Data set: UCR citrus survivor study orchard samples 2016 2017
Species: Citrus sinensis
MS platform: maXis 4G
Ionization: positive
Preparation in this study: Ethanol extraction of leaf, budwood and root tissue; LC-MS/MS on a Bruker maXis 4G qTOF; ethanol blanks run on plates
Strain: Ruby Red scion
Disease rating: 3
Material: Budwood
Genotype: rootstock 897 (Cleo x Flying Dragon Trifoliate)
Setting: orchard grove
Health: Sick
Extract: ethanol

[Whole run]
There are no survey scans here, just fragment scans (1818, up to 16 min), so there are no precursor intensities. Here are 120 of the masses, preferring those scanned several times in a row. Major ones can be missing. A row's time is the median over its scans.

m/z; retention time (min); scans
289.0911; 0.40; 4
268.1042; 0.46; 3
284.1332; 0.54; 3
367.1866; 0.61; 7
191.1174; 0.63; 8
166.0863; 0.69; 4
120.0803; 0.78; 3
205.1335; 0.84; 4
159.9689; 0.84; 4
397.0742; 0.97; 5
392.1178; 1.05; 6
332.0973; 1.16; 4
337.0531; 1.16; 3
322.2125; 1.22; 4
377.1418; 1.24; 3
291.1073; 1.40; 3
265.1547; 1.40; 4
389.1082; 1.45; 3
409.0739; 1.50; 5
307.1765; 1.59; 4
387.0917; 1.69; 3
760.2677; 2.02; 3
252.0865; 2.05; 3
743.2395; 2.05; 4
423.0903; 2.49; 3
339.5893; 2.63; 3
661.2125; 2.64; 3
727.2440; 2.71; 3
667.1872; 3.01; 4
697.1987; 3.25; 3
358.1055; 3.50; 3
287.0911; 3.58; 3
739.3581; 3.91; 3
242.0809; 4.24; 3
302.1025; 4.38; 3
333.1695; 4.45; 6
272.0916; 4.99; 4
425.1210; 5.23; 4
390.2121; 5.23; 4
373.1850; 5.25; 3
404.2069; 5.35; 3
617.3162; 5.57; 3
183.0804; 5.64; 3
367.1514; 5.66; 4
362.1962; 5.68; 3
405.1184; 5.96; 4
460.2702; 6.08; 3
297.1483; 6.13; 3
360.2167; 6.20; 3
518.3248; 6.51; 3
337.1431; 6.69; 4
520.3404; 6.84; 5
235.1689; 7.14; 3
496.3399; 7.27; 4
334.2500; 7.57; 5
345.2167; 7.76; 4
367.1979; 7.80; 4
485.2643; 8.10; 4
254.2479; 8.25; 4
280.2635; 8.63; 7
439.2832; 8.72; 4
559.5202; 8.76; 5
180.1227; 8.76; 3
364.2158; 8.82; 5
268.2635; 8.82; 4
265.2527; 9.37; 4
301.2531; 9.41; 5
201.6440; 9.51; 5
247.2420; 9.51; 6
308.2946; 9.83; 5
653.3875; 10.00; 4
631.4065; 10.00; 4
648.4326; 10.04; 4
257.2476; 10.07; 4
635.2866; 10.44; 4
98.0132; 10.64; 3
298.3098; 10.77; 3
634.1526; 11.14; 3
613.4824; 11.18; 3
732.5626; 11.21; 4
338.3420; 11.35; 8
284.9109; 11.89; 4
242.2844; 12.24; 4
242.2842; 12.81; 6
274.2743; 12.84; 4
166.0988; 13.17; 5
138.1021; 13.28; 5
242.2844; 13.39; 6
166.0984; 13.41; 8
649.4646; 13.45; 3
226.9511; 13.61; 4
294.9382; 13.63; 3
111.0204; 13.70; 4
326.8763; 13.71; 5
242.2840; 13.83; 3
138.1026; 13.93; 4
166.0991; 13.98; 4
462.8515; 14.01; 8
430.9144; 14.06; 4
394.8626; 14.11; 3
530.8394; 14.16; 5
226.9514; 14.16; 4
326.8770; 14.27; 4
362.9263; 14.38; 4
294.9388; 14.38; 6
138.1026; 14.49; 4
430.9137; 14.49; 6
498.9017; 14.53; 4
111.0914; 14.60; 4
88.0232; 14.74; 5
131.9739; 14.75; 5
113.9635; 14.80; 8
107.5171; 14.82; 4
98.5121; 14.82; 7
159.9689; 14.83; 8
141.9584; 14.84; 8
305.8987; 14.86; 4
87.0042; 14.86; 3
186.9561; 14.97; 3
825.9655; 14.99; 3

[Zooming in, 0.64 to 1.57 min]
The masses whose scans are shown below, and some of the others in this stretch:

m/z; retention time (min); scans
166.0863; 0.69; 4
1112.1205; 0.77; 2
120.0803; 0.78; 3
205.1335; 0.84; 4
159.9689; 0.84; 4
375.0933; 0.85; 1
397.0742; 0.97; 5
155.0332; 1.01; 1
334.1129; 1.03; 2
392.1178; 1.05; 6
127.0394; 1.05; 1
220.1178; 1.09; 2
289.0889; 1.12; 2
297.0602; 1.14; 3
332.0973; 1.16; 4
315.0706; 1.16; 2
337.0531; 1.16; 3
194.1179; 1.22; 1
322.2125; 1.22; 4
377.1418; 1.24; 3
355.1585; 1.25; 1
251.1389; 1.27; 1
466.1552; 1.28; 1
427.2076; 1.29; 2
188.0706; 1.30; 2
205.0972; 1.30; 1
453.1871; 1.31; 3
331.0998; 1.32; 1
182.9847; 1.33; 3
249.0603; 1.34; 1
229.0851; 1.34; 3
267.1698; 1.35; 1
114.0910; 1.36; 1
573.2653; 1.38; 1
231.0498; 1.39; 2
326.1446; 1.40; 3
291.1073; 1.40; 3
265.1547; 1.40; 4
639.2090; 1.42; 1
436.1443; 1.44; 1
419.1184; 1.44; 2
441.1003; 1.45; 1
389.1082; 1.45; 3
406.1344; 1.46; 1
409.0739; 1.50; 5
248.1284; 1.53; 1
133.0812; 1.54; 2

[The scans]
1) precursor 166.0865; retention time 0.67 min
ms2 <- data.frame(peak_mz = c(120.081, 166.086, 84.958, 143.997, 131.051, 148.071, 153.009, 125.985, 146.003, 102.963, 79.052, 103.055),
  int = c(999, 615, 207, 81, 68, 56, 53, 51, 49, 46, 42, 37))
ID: [M+H]+ of C9H11NO2: Phenylalanine, NC(Cc1ccccc1)C(=O)O. Class: Carboxylic acids and derivatives. A better scan would help confirm this.
Chance of each structure for C9H11NO2 [M+H]+: Phenylalanine, NC(Cc1ccccc1)C(=O)O: 91% | not listed: 9%
Peak assignments: m/z 166.086 C9H12NO2+ (precursor) | m/z 120.081 C8H10N+ phenylalanine immonium

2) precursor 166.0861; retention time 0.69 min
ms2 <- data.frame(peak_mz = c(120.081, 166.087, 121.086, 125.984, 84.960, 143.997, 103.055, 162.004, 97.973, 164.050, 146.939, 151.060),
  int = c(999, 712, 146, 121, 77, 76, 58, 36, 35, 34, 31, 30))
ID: [M+H]+ of C9H11NO2: Phenylalanine, NC(Cc1ccccc1)C(=O)O. Class: Carboxylic acids and derivatives. A better scan would help confirm this.
Chance of each structure for C9H11NO2 [M+H]+: Phenylalanine, NC(Cc1ccccc1)C(=O)O: 92% | not listed: 8%
Peak assignments: m/z 166.087 C9H12NO2+ (precursor) | m/z 120.081 C8H10N+ phenylalanine immonium

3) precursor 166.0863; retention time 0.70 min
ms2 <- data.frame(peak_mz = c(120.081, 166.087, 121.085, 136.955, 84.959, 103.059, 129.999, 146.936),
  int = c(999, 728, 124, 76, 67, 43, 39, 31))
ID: [M+H]+ of C9H11NO2, probably Phenylalanine, NC(Cc1ccccc1)C(=O)O. Class: Carboxylic acids and derivatives. A better scan would help confirm this.
Chance of each structure for C9H11NO2 [M+H]+: Phenylalanine, NC(Cc1ccccc1)C(=O)O: 85% | not listed: 15%
Peak assignments: m/z 166.087 C9H12NO2+ (precursor) | m/z 120.081 C8H10N+ phenylalanine immonium

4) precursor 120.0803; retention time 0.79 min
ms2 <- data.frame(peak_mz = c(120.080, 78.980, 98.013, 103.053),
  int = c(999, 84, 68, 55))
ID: Best ion formula, uncertain: C8H10N+. A better scan would help confirm this.

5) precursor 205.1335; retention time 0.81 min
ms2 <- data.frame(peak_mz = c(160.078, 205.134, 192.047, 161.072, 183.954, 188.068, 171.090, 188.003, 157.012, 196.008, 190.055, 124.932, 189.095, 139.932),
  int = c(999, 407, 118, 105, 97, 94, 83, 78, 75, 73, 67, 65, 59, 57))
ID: Ion formula C12H17N2O+; adduct and structure open. A better scan would help confirm this. Much of the strong signal is not assigned to this ion.

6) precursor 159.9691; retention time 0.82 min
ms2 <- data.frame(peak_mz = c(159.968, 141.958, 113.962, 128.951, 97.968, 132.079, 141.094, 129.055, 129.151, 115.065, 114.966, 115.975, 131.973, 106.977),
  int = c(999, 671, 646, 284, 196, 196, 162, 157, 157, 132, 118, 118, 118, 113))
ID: Reads as inorganic or metal-containing ion.

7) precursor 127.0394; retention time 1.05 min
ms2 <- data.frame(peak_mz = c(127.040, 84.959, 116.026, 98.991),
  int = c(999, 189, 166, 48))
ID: Best ion formula, uncertain: C6H7O3+. A better scan would help confirm this.

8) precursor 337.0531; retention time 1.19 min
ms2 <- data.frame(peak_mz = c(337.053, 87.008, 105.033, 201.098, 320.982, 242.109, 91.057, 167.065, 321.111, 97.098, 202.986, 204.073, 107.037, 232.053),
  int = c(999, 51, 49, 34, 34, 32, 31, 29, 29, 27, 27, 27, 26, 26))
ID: Ion formula C13H14NaO9+; adduct and structure open. Another ion of the same compound would help confirm this.

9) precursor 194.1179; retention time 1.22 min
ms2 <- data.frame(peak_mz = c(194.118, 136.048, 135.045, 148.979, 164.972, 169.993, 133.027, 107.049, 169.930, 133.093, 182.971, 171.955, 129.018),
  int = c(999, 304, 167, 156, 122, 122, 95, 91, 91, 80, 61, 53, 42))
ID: Best ion formula, uncertain: C11H16NO2+. A better scan would help confirm this.

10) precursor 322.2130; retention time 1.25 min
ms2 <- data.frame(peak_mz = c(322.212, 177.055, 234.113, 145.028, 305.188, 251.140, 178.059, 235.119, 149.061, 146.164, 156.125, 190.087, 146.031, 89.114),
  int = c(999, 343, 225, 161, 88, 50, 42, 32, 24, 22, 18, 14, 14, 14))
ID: Likely formula C17H27N3O3 ([M+H]+, ion C17H28N3O3+). A better scan would help confirm this.
Chance of each structure for C17H27N3O3 [M+H]+: COc1cc(C=CC(=O)NCCCCNCCCN)ccc1O: 23% | COc1cc(C=CC(=O)NCCCNCCCCN)ccc1O (in silico): 6% | not listed: 71%
Peak assignments: m/z 322.212 C17H28N3O3+ (precursor) | m/z 251.140 C13H19N2O3+ (C4H9N lost) | m/z 234.113 C13H16NO3+ (C4H12N2 lost) | m/z 177.055 C10H9O3+ | m/z 146.164 C7H20N3+ | m/z 145.028 C9H5O2+

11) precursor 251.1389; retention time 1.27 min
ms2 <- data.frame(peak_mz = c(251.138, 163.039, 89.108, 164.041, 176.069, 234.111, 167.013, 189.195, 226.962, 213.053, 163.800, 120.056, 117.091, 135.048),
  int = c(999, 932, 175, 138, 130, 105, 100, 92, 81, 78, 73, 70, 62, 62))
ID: Tentatively Caffeoyl putrescin, NCCCCNC(=O)C=Cc1ccc(O)c(O)c1 or a related isomer (C13H18N2O3, [M+H]+).
Chance of each structure for C13H18N2O3 [M+H]+: Caffeoyl putrescin, NCCCCNC(=O)C=Cc1ccc(O)c(O)c1: 46% | NCCCCNC(=O)C=Cc1ccc(O)cc1O (in silico): 3% | not listed: 51%
Peak assignments: m/z 251.138 C13H19N2O3+ (precursor) | m/z 163.039 C9H7O3+ (C4H12N2 lost) | m/z 117.091 C6H13O2+

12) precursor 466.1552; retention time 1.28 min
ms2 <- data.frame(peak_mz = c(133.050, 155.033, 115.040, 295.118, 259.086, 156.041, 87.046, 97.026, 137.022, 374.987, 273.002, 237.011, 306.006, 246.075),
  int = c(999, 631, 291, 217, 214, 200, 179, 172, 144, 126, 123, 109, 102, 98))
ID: Likely formula C18H24O13 ([M+NH4]+, ion C18H28NO13+).

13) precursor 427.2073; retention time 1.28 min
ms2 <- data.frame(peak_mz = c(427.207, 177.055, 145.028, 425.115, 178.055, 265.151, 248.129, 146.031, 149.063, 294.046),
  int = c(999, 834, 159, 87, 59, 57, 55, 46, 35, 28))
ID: Likely formula C20H30N2O8 ([M+H]+, ion C20H31N2O8+). A better scan would help confirm this.
Chance of each structure for C20H30N2O8 [M+H]+: COc1cc(C=CC(=O)NCCCCNCC(=O)C(O)C(O)C(O)CO)ccc1O (in silico): 17% | not listed: 83%
Peak assignments: m/z 427.207 C20H31N2O8+ (precursor) | m/z 177.055 C10H9O3+ | m/z 145.028 C9H5O2+

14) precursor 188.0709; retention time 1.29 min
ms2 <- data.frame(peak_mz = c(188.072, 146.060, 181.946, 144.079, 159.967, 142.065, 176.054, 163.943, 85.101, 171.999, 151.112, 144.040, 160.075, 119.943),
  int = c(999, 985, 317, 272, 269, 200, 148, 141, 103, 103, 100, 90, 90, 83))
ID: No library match. Formula: undetermined. Neutral losses: C2H2O to 146.060, CH2O2 to 142.065. Small ions: 142.065 C10H8N+.

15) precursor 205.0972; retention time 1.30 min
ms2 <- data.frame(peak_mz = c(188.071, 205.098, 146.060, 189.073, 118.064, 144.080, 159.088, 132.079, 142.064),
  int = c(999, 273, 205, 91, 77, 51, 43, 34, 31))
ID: Neutral formula C11H12N2O2 ([M+H]+); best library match Tryptophan, SMILES NC(Cc1c[nH]c2ccccc12)C(=O)O. Ambiguous: O=C(O)CNCc1c[nH]c2ccccc12 fits too. Class: Organoheterocyclic compounds > Indoles and derivatives.
Peak assignments: m/z 205.098 C11H13N2O2+ (precursor) | m/z 188.071 C11H10NO2+ (NH3 lost) | m/z 146.060 C9H8NO+ (C2H5NO lost) | m/z 144.080 C10H10N+ (CH3NO2 lost) | m/z 118.064 C8H8N+ (C3H5NO2 lost)

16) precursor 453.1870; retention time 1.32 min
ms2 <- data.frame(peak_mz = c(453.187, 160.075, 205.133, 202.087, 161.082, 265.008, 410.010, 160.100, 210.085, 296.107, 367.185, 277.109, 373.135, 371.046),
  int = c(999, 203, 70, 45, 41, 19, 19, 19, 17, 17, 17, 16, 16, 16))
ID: Likely formula C21H28N2O9 ([M+H]+, ion C21H29N2O9+). A better scan would help confirm this.
Chance of each structure for C21H28N2O9 [M+H]+: CN(C)CCc1c[nH]c2ccc(OC3OC(COC(=O)CC(=O)O)C(O)C(O)C3O)cc12 (in silico): 10% | CN(C)CCc1c[nH]c2cccc(OC3OC(COC(=O)CC(=O)O)C(O)C(O)C3O)c12 (in silico): 5% | not listed: 85%
Peak assignments: m/z 453.187 C21H29N2O9+ (precursor) | m/z 367.185 C18H27N2O6+ (C3H2O3 lost) | m/z 205.133 C12H17N2O+ | m/z 160.075 C10H10NO+

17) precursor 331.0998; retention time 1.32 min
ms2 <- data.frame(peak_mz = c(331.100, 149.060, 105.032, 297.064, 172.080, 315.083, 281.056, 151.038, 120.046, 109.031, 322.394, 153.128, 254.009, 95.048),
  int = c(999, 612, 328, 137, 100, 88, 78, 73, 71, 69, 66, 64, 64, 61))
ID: Best ion formula, uncertain: C12H20NaO9+. Another ion of the same compound would help confirm this.

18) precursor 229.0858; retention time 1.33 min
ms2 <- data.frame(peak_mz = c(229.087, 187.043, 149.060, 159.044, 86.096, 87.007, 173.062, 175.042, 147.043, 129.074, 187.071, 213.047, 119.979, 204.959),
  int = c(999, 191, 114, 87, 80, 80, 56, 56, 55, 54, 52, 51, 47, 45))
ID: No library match. Formula: undetermined. Small ions: 86.096 C5H12N+.

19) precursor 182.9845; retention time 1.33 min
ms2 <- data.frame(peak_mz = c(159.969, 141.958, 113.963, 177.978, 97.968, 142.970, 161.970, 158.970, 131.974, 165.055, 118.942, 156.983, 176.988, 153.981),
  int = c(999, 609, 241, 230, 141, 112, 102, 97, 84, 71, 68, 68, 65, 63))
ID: Reads as inorganic or metal-containing ion.

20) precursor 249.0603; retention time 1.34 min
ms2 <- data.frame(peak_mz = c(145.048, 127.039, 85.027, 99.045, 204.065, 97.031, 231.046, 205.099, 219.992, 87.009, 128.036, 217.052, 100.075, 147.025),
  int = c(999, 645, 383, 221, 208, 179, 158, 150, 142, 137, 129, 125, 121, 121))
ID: Comes out with scan 15, and the two masses fit one molecule, C11H12N2O2, as [M+H]+ there and [M+2Na-H]+ here. From this scan alone: Likely formula C9H12O8 ([M+H]+, ion C9H13O8+). Much of the strong signal is not assigned to this ion.

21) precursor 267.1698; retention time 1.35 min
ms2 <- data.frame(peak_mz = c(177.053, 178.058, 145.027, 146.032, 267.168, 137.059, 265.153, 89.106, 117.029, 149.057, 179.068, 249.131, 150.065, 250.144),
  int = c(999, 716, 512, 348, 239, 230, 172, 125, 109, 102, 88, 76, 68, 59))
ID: Best ion formula, uncertain: C14H23N2O3+. A better scan would help confirm this. Much of the strong signal is not assigned to this ion.

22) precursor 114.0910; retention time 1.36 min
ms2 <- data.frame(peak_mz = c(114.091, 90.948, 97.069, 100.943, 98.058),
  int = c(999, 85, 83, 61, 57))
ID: Best ion formula, uncertain: C6H12NO+. A better scan would help confirm this.

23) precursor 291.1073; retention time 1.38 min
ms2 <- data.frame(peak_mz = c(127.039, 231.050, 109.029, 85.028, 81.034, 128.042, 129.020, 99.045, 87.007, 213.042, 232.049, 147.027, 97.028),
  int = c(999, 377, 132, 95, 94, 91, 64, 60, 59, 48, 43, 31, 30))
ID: Ion formula C12H19O8+; adduct and structure open. Class: Organooxygen compounds.
Chance of each structure for C12H20O9 [M+H-H2O]+: CC(C)OC1OC(COC(=O)CC(=O)O)C(O)C(O)C1O (in silico): 18% | not listed: 82%
Peak assignments: m/z 231.050 C9H11O7+ (C3H8O lost) | m/z 127.039 C6H7O3+ | m/z 109.029 C6H5O2+ | m/z 87.007 C3H3O3+ | m/z 85.028 C4H5O2+ | m/z 81.034 C5H5O+

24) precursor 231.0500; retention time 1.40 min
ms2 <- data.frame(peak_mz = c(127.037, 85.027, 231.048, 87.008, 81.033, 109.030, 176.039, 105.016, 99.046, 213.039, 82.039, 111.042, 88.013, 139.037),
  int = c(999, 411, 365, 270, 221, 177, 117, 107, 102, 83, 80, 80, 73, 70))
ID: Ion formula C9H11O7+; adduct and structure open. A better scan would help confirm this.

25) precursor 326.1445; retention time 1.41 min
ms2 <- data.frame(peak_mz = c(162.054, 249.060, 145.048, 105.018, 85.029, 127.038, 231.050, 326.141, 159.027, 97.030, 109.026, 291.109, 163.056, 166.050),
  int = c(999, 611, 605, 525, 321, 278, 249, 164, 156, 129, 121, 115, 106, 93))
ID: Best ion formula, uncertain: C12H24NO9+. A better scan would help confirm this.
Peak assignments: m/z 326.141 C12H24NO9+ (precursor) | m/z 249.060 C9H13O8+ | m/z 231.050 C9H11O7+ | m/z 166.050 C8H8NO3+ | m/z 162.054 C9H8NO2+ | m/z 145.048 C6H9O4+ | m/z 127.038 C6H7O3+ | m/z 105.018 C3H5O4+ | m/z 85.029 C4H5O2+

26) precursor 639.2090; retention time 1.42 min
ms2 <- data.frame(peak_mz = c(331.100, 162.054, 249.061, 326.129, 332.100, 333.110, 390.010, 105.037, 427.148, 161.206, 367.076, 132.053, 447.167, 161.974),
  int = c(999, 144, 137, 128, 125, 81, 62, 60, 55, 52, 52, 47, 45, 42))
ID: Likely formula C12H20O9 ([2M+Na]+, ion C24H40NaO18+). Another ion of the same compound would help confirm this.
Peak assignments: m/z 331.100 C12H20NaO9+ | m/z 326.129 C23H18O2+•

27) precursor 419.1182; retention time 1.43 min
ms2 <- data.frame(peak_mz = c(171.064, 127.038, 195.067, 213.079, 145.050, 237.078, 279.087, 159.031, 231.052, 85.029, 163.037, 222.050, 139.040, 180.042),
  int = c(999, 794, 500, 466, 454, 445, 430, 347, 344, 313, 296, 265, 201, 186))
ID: Best ion formula, uncertain: C17H23O12+. A better scan would help confirm this.
Peak assignments: m/z 279.087 C14H15O6+ | m/z 180.042 C9H8O4+• | m/z 171.064 C8H11O4+ | m/z 145.050 C6H9O4+ | m/z 127.038 C6H7O3+ | m/z 85.029 C4H5O2+

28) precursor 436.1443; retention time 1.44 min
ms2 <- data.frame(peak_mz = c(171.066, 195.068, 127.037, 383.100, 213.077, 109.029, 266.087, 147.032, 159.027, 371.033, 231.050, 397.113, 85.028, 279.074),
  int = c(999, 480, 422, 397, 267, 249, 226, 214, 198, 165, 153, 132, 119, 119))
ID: Best ion formula, uncertain: C17H26NO12+.
Peak assignments: m/z 266.087 C9H16NO8+ | m/z 231.050 C9H11O7+ | m/z 195.068 C13H9NO+• | m/z 171.066 C8H11O4+ | m/z 109.029 C6H5O2+ | m/z 85.028 C4H5O2+

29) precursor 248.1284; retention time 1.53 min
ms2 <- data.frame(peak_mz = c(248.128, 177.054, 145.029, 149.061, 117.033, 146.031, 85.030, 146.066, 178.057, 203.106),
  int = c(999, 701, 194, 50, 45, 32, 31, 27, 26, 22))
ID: Ion formula C14H18NO3+; adduct and structure open. Another ion of the same compound would help confirm this.
Peak assignments: m/z 248.128 C14H18NO3+ (precursor) | m/z 177.054 C10H9O3+ (C4H9N lost) | m/z 145.029 C9H5O2+ | m/z 117.033 C8H5O+

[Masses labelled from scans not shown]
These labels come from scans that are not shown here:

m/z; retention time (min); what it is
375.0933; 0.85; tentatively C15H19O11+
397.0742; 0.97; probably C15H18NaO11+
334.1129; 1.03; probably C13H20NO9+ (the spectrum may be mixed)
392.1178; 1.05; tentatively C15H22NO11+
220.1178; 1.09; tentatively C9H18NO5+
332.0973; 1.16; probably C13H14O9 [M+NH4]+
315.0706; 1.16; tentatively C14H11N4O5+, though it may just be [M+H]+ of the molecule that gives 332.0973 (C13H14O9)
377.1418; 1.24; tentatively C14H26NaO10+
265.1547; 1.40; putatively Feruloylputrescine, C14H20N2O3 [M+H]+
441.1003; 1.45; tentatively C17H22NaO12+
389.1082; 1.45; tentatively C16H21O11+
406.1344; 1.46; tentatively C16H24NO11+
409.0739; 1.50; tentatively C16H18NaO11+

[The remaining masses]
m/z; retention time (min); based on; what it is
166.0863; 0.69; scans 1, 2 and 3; likely Phenylalanine, C9H11NO2 [M+H]+
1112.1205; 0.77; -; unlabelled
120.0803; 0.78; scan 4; tentatively C8H10N+
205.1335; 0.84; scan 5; probably C12H17N2O+ (the spectrum may be mixed)
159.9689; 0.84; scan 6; probably an inorganic or metal-containing ion
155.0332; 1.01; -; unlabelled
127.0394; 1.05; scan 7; tentatively C6H7O3+
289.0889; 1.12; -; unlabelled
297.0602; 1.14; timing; probably [M+H-H2O]+ of the molecule that gives 332.0973 (C13H14O9)
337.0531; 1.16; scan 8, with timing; probably [M+Na]+ of the molecule that gives 332.0973 (C13H14O9)
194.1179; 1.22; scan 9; tentatively C11H16NO2+
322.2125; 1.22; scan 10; probably C17H27N3O3 [M+H]+
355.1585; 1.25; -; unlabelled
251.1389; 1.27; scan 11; tentatively Caffeoyl putrescin or an isomer, C13H18N2O3 [M+H]+
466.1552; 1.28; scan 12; probably C18H24O13 [M+NH4]+
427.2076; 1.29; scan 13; probably C20H30N2O8 [M+H]+
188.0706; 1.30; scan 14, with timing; probably [M+H-NH3]+ of the molecule that gives 205.0972 (putatively Tryptophan or an isomer)
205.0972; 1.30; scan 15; putatively Tryptophan or an isomer, C11H12N2O2 [M+H]+
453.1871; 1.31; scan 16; probably C21H28N2O9 [M+H]+
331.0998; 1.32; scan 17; tentatively C12H20NaO9+
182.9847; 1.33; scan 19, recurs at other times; probably an inorganic or metal-containing ion (perhaps background, or a peak's tail)
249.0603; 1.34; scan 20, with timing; probably C9H12O8 [M+H]+ (the spectrum may be mixed), though it may just be [M+2Na-H]+ of the molecule that gives 205.0972 (putatively Tryptophan or an isomer)
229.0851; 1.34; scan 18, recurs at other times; unlabelled (perhaps background, or a peak's tail)
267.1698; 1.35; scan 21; tentatively C14H23N2O3+ (the spectrum may be mixed)
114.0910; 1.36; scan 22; tentatively C6H12NO+
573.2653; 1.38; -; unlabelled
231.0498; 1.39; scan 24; probably C9H11O7+
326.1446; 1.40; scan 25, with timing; probably [M+NH4]+ of the molecule that gives 639.2090 (C12H20O9)
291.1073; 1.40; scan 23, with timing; probably [M+H-H2O]+ of the molecule that gives 639.2090 (C12H20O9)
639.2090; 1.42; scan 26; probably C12H20O9 [2M+Na]+
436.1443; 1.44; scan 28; tentatively C17H26NO12+
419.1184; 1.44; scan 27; tentatively C17H23O12+
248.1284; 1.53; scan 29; probably C14H18NO3+
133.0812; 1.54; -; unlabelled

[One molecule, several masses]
- At 1.16 min, 3 masses probably come from one molecule, C13H14O9: 332.0973 [M+NH4]+, 337.0531 [M+Na]+ and 297.0602 [M+H-H2O]+.
- At 1.30 min, 2 masses probably come from one molecule, putatively Tryptophan or an isomer (C11H12N2O2): 205.0972 [M+H]+ and 188.0706 [M+H-NH3]+.
- At 1.42 min, 3 masses probably come from one molecule, C12H20O9: 639.2090 [2M+Na]+, 326.1446 [M+NH4]+ and 291.1073 [M+H-H2O]+.